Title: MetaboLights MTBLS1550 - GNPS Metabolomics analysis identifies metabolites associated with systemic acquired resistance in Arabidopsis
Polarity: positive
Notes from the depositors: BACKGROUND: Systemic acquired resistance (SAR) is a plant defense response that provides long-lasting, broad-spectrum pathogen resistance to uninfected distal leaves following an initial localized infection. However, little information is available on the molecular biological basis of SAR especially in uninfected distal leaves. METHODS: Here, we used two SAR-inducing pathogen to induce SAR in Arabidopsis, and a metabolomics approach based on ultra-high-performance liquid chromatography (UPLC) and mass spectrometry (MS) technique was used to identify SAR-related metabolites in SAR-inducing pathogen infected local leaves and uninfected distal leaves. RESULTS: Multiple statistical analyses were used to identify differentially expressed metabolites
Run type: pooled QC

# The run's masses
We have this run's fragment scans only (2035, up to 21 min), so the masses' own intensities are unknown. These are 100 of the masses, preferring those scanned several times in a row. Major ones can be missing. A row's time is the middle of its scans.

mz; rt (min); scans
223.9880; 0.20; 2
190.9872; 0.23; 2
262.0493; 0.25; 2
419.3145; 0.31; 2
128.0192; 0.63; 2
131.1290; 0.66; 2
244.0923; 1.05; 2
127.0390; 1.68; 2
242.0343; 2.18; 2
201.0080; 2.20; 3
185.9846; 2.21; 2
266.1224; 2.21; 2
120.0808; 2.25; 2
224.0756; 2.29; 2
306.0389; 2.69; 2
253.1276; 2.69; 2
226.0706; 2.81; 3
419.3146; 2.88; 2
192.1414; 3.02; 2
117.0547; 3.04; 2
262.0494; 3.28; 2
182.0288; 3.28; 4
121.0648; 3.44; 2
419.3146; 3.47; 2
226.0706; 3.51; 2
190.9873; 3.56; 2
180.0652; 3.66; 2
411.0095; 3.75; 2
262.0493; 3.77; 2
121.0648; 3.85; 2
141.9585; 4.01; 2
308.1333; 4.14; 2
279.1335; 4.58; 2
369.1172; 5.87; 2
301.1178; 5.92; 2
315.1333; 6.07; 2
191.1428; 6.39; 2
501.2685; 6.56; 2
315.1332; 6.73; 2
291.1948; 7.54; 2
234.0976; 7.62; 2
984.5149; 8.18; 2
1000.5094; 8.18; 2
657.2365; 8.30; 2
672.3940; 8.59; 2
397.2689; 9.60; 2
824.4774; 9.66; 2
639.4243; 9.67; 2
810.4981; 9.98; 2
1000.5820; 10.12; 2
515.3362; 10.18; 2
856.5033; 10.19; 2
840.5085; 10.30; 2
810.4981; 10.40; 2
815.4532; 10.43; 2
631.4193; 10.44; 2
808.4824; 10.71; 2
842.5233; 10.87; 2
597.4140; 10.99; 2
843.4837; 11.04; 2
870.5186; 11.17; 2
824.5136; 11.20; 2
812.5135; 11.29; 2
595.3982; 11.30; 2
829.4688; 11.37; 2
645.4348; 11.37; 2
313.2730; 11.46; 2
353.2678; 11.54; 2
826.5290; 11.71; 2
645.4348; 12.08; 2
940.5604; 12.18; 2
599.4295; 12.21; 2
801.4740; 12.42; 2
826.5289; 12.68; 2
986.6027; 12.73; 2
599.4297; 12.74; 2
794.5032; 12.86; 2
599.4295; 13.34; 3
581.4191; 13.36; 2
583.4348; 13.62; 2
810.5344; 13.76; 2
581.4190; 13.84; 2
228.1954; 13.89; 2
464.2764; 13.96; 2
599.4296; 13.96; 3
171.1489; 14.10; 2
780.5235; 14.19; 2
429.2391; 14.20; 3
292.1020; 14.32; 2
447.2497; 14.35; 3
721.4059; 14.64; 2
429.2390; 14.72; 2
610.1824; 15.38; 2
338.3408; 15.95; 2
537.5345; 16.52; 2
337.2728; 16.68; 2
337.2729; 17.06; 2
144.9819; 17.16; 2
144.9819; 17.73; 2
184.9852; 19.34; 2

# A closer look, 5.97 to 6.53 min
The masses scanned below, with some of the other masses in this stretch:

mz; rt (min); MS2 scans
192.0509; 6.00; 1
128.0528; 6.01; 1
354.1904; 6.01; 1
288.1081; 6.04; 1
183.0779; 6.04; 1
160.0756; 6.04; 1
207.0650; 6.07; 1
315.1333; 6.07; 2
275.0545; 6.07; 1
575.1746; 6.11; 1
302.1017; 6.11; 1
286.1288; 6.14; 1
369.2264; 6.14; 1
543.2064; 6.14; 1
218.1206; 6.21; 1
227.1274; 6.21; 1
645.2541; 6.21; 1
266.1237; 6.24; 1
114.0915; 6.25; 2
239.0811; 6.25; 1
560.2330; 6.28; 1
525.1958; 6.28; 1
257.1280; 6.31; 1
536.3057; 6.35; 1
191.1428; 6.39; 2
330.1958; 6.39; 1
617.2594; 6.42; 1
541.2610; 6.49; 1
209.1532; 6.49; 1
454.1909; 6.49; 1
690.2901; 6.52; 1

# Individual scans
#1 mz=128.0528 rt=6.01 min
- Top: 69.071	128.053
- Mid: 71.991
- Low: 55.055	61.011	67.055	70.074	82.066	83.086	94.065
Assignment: Ion formula C6H10NS+; adduct and structure open. Class: Isothiocyanates. Possibly formed in the source.
Peak formulas, by exact mass:
69.071 C5H9+ (CHNS lost)
71.991 C2H2NS+ (C4H8 lost)
128.053 precursor

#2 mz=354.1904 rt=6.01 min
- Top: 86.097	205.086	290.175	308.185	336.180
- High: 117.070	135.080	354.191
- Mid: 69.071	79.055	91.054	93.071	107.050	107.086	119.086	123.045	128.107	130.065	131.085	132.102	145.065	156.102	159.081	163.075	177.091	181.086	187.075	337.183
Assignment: Likely formula C18H27NO6 ([M+H]+, ion C18H28NO6+).
Peak formulas, by exact mass:
69.071 C5H9+
79.055 C6H7+
86.097 C5H12N+
91.054 C7H7+
93.071 C7H9+
107.050 C7H7O+
107.086 C8H11+
117.070 C9H9+
119.086 C9H11+
123.045 C7H7O2+
128.107 C7H14NO+
130.065 C9H8N+
131.085 C10H11+
132.102 C6H14NO2+
135.080 C9H11O+
145.065 C10H9O+
156.102 C8H14NO2+
159.081 C11H11O+
163.075 C10H11O2+
177.091 C11H13O2+
181.086 C10H13O3+
187.075 C12H11O2+
205.086 C12H13O3+
290.175 C17H24NO3+ (CH2O2 + H2O lost)
308.185 C17H26NO4+ (CH2O2 lost)
336.180 C18H26NO5+ (H2O lost)
354.191 precursor
Ranked candidates for C18H27NO6 [M+H]+:
CCC(C)C(NC(=O)CC1CCC(=O)C1CC=CCC(=O)O)C(=O)O 47%
something else 53%

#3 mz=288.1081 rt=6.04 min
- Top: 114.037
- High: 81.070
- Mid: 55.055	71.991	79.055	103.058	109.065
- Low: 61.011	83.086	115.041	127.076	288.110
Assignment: Tentative composition C13H22NO2S2+.
Peak formulas, by exact mass:
55.055 C4H7+
71.991 C2H2NS+
79.055 C6H7+
81.070 C6H9+
103.058 C5H11S+
109.065 C7H9O+
114.037 C5H8NS+
288.110 precursor

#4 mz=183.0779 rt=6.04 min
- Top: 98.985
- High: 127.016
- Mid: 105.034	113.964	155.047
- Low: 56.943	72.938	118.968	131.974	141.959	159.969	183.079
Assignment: Triethyl phosphate, CCOP(=O)(OCC)OCC; C6H15O4P, [M+H]+. No standard was run. Class: Organic phosphoric acids and derivatives.
Peak formulas, by exact mass:
98.985 H4O4P+ (C6H12 lost)
127.016 C2H8O4P+ (C4H8 lost)
155.047 C4H12O4P+ (C2H4 lost)
183.079 precursor
Ranked candidates for C6H15O4P [M+H]+:
Triethyl phosphate, CCOP(=O)(OCC)OCC 97%
something else 3%

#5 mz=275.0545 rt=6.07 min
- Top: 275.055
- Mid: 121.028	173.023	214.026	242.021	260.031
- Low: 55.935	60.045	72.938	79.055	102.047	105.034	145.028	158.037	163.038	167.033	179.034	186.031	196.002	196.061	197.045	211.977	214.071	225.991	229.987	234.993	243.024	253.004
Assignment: Likely formula C14H10O6 ([M+H]+, ion C14H11O6+).
Peak formulas, by exact mass:
79.055 C6H7+
105.034 C7H5O+
121.028 C7H5O2+
145.028 C9H5O2+
158.037 C10H6O2+•
163.038 C9H7O3+
167.033 C8H7O4+
179.034 C9H7O4+ (C5H4O2 lost)
186.031 C11H6O3+•
275.055 precursor

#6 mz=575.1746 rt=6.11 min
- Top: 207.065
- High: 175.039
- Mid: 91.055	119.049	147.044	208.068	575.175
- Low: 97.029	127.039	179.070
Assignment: Ion formula C28H31O13+; adduct and structure open.
Peak formulas, by exact mass:
91.055 C7H7+
119.049 C8H7O+
147.044 C9H7O2+
175.039 C10H7O3+
207.065 C11H11O4+
575.175 precursor

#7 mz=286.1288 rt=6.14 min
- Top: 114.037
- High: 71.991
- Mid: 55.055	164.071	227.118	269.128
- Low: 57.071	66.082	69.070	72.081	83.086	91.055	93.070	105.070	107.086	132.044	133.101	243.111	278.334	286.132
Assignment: Candidate ion formulas, none certain: C14H24NOS2+, score 0.23.

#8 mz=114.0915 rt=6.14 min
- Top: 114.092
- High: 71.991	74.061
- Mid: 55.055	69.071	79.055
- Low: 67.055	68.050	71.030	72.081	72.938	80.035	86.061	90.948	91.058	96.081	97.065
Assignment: Ion formula C6H12NO+; adduct and structure open.
Peak formulas, by exact mass:
55.055 C4H7+ (C2H5NO lost)
68.050 C4H6N+ (C2H6O lost)
69.071 C5H9+ (CH3NO lost)
74.061 C3H8NO+ (C3H4 lost)
79.055 C6H7+ (H2O + NH3 lost)
96.081 C6H10N+ (H2O lost)
97.065 C6H9O+ (NH3 lost)
114.092 precursor

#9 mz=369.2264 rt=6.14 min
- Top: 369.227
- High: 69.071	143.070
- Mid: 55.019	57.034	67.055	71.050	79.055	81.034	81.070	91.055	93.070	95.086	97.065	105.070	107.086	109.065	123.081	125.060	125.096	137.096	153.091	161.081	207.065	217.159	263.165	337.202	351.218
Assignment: Ion formula C20H33O6+; adduct and structure open.
Peak formulas, by exact mass:
55.019 C3H3O+
57.034 C3H5O+
67.055 C5H7+
69.071 C5H9+
71.050 C4H7O+
79.055 C6H7+
81.034 C5H5O+
81.070 C6H9+
91.055 C7H7+
93.070 C7H9+
95.086 C7H11+
97.065 C6H9O+
105.070 C8H9+
107.086 C8H11+
109.065 C7H9O+
123.081 C8H11O+
125.060 C7H9O2+
125.096 C8H13O+
137.096 C9H13O+
143.070 C7H11O3+
153.091 C9H13O2+
161.081 C7H13O4+
217.159 C15H21O+
263.165 C16H23O3+
337.202 C19H29O5+ (CH4O lost)
351.218 C20H31O5+ (H2O lost)
369.227 precursor

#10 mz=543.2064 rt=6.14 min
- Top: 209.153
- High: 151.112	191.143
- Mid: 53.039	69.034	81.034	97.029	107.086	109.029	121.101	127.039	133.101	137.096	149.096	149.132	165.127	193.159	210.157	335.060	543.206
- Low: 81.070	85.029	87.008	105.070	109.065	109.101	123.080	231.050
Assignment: Likely formula C25H34O13 ([M+H]+, ion C25H35O13+).
Peak formulas, by exact mass:
53.039 C4H5+
69.034 C4H5O+
81.034 C5H5O+
85.029 C4H5O2+
87.008 C3H3O3+
97.029 C5H5O2+
107.086 C8H11+
109.029 C6H5O2+
109.065 C7H9O+
109.101 C8H13+
121.101 C9H13+
127.039 C6H7O3+
133.101 C10H13+
137.096 C9H13O+
149.096 C10H13O+
149.132 C11H17+
151.112 C10H15O+
165.127 C11H17O+
191.143 C13H19O+
193.159 C13H21O+
209.153 C13H21O2+
543.206 precursor
Ranked candidates for C25H34O13 [M+H]+:
CC1=CC(=O)CC(C)(C)C1C=CC(C)OC1OC(COC(=O)CC(=O)O)C(O)C(OC(=O)CC(=O)O)C1O (in silico) 11%
something else 89%

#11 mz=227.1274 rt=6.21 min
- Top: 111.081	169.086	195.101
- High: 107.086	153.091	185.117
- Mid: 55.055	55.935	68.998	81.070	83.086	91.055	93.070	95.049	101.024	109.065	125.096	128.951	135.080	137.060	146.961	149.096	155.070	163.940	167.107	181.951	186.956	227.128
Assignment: Likely formula C12H18O4 ([M+H]+, ion C12H19O4+).
Peak formulas, by exact mass:
55.055 C4H7+
68.998 C3HO2+
81.070 C6H9+
83.086 C6H11+
91.055 C7H7+
93.070 C7H9+
95.049 C6H7O+
101.024 C4H5O3+
107.086 C8H11+
109.065 C7H9O+
111.081 C7H11O+
125.096 C8H13O+
135.080 C9H11O+ (C3H8O3 lost)
137.060 C8H9O2+ (C4H10O2 lost)
149.096 C10H13O+ (C2H6O3 lost)
153.091 C9H13O2+ (C3H6O2 lost)
155.070 C8H11O3+ (C4H8O lost)
167.107 C10H15O2+ (C2H4O2 lost)
169.086 C9H13O3+ (C3H6O lost)
185.117 C10H17O3+ (C2H2O lost)
195.101 C11H15O3+ (CH4O lost)
227.128 precursor

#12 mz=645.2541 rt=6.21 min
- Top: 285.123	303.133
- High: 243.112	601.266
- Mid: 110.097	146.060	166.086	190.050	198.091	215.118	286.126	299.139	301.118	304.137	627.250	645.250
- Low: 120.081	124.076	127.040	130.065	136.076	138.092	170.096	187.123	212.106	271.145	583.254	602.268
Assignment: Likely formula C34H36N4O9 ([M+H]+, ion C34H37N4O9+). Class: Tetrapyrroles and derivatives.
Peak formulas, by exact mass:
110.097 C7H12N+
146.060 C9H8NO+
166.086 C9H12NO2+
190.050 C10H8NO3+
198.091 C13H12NO+
215.118 C13H15N2O+
243.112 C14H15N2O2+
285.123 C16H17N2O3+
299.139 C17H19N2O3+
301.118 C16H17N2O4+
303.133 C16H19N2O4+
601.266 C33H37N4O7+ (CO2 lost)
645.250 precursor

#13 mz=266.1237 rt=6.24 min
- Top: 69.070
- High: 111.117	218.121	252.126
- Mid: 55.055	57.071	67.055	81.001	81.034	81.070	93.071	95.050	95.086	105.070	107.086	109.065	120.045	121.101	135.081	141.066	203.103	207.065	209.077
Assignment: Precursor loses CH4S to 218.121. Small ions: 141.066 C6H9N2O2+, 69.070 C5H9+, 67.055 C5H7+.

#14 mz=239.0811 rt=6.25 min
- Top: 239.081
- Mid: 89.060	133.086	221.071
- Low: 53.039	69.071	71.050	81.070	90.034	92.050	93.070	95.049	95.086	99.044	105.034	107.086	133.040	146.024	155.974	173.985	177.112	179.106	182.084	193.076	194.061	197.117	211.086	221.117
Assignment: Likely formula C14H10N2O2 ([M+H]+, ion C14H11N2O2+).

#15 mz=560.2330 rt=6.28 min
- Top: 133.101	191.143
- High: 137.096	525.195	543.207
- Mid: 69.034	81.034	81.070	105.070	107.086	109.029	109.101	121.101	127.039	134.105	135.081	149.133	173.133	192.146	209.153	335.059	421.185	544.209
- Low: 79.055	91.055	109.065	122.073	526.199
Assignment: Likely formula C25H34O13 ([M+NH4]+, ion C25H38NO13+).
Peak formulas, by exact mass:
69.034 C4H5O+
79.055 C6H7+
81.034 C5H5O+
81.070 C6H9+
91.055 C7H7+
105.070 C8H9+
107.086 C8H11+
109.029 C6H5O2+
109.065 C7H9O+
109.101 C8H13+
121.101 C9H13+
127.039 C6H7O3+
133.101 C10H13+
135.081 C9H11O+
137.096 C9H13O+
149.133 C11H17+
173.133 C13H17+
191.143 C13H19O+
209.153 C13H21O2+
421.185 C22H29O8+
543.207 C25H35O13+ (NH3 lost)
Ranked candidates for C25H34O13 [M+NH4]+:
CC1=CC(=O)CC(C)(C)C1C=CC(C)OC1OC(COC(=O)CC(=O)O)C(O)C(OC(=O)CC(=O)O)C1O (in silico) 11%
something else 89%

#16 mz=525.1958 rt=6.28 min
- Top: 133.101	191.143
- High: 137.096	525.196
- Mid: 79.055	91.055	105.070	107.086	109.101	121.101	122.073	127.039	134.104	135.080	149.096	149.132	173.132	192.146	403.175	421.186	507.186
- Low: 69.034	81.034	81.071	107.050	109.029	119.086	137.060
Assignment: Comes out with scan 15, and the two masses fit one molecule, C25H34O13, as [M+NH4]+ there and [M+H-H2O]+ here. The ion is then C25H33O12+.
Peak formulas, by exact mass:
69.034 C4H5O+
79.055 C6H7+
81.071 C6H9+
91.055 C7H7+
105.070 C8H9+
107.086 C8H11+
109.029 C6H5O2+
109.101 C8H13+
119.086 C9H11+
121.101 C9H13+
127.039 C6H7O3+
133.101 C10H13+
135.080 C9H11O+
137.060 C8H9O2+
137.096 C9H13O+
149.096 C10H13O+
149.132 C11H17+
173.132 C13H17+
191.143 C13H19O+
403.175 C22H27O7+
421.186 C22H29O8+
507.186 C25H31O11+ (H2O lost)
525.196 precursor

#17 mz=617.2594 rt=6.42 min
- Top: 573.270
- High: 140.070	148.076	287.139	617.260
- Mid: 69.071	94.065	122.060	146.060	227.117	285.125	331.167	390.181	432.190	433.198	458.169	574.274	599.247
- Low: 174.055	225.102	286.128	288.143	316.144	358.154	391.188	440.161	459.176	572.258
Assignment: Likely formula C33H36N4O8 ([M+H]+, ion C33H37N4O8+). Class: Tetrapyrroles and derivatives.
Peak formulas, by exact mass:
69.071 C5H9+
94.065 C6H8N+
122.060 C7H8NO+
140.070 C7H10NO2+
146.060 C9H8NO+
148.076 C9H10NO+
227.117 C14H15N2O+
285.125 C16H17N2O3+
287.139 C16H19N2O3+
331.167 C18H23N2O4+
390.181 C23H24N3O3+
432.190 C22H28N2O7+•
433.198 C22H29N2O7+
459.176 C23H27N2O8+
573.270 C32H37N4O6+ (CO2 lost)
617.260 precursor

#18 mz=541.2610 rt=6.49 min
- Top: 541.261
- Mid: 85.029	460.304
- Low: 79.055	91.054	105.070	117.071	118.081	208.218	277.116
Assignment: Ion formula C25H42NaO11+; adduct and structure open. Another ion of the same compound would help confirm this.

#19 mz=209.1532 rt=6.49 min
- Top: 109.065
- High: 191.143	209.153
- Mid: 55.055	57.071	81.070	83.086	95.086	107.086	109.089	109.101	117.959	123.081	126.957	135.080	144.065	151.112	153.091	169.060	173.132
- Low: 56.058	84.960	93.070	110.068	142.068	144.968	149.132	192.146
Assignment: Ion formula C13H21O2+; adduct and structure open.
Peak formulas, by exact mass:
55.055 C4H7+
57.071 C4H9+
81.070 C6H9+
83.086 C6H11+
93.070 C7H9+
95.086 C7H11+
107.086 C8H11+
109.065 C7H9O+
109.101 C8H13+
123.081 C8H11O+ (C5H10O lost)
135.080 C9H11O+ (C4H10O lost)
149.132 C11H17+ (C2H4O2 lost)
151.112 C10H15O+ (C3H6O lost)
153.091 C9H13O2+ (C4H8 lost)
173.132 C13H17+ (2 H2O lost)
191.143 C13H19O+ (H2O lost)
209.153 precursor

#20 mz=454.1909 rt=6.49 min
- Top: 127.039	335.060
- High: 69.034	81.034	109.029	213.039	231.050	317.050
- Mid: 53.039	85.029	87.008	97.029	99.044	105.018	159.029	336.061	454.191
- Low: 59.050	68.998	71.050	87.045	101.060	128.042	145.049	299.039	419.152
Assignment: Likely formula C18H28O12 ([M+NH4]+, ion C18H32NO12+).
Peak formulas, by exact mass:
53.039 C4H5+
59.050 C3H7O+
69.034 C4H5O+
71.050 C4H7O+
81.034 C5H5O+
85.029 C4H5O2+
87.008 C3H3O3+
97.029 C5H5O2+
99.044 C5H7O2+
105.018 C3H5O4+
109.029 C6H5O2+
127.039 C6H7O3+
145.049 C6H9O4+
159.029 C6H7O5+
213.039 C9H9O6+
231.050 C9H11O7+
454.191 precursor

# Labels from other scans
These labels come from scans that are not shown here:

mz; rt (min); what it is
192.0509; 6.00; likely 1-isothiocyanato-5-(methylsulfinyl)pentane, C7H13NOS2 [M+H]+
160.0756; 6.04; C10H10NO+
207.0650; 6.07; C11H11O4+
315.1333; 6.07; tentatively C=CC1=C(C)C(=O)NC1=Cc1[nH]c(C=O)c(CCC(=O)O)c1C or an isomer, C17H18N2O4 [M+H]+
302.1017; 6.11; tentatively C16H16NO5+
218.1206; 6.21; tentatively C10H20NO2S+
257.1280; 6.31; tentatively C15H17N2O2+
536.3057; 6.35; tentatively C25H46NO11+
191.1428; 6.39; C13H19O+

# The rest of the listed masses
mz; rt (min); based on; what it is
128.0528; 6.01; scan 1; C6H10NS+
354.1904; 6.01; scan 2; probably C18H27NO6 [M+H]+
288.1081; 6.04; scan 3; tentatively C13H22NO2S2+
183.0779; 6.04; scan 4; Triethyl phosphate, C6H15O4P [M+H]+, usually a lab contaminant
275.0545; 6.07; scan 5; probably C14H10O6 [M+H]+
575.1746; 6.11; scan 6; C28H31O13+
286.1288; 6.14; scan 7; unassigned
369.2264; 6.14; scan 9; C20H33O6+
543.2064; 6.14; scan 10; probably C25H34O13 [M+H]+
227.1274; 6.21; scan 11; probably C12H18O4 [M+H]+
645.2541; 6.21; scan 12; probably C34H36N4O9 [M+H]+
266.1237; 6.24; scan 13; unassigned
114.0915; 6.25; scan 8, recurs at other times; C6H12NO+ (perhaps background, or a peak's tail)
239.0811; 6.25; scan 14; probably C14H10N2O2 [M+H]+
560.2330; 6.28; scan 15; probably C25H34O13 [M+NH4]+
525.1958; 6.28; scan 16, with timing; probably [M+H-H2O]+ of the molecule that gives 560.2330 (C25H34O13)
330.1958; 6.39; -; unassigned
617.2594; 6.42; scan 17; probably C33H36N4O8 [M+H]+
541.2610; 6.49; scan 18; probably C25H42NaO11+
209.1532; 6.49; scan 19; C13H21O2+
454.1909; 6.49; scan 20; probably C18H28O12 [M+NH4]+
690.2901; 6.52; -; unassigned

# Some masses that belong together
- At 6.28 min, 2 masses probably come from one molecule, C25H34O13: 560.2330 [M+NH4]+ and 525.1958 [M+H-H2O]+.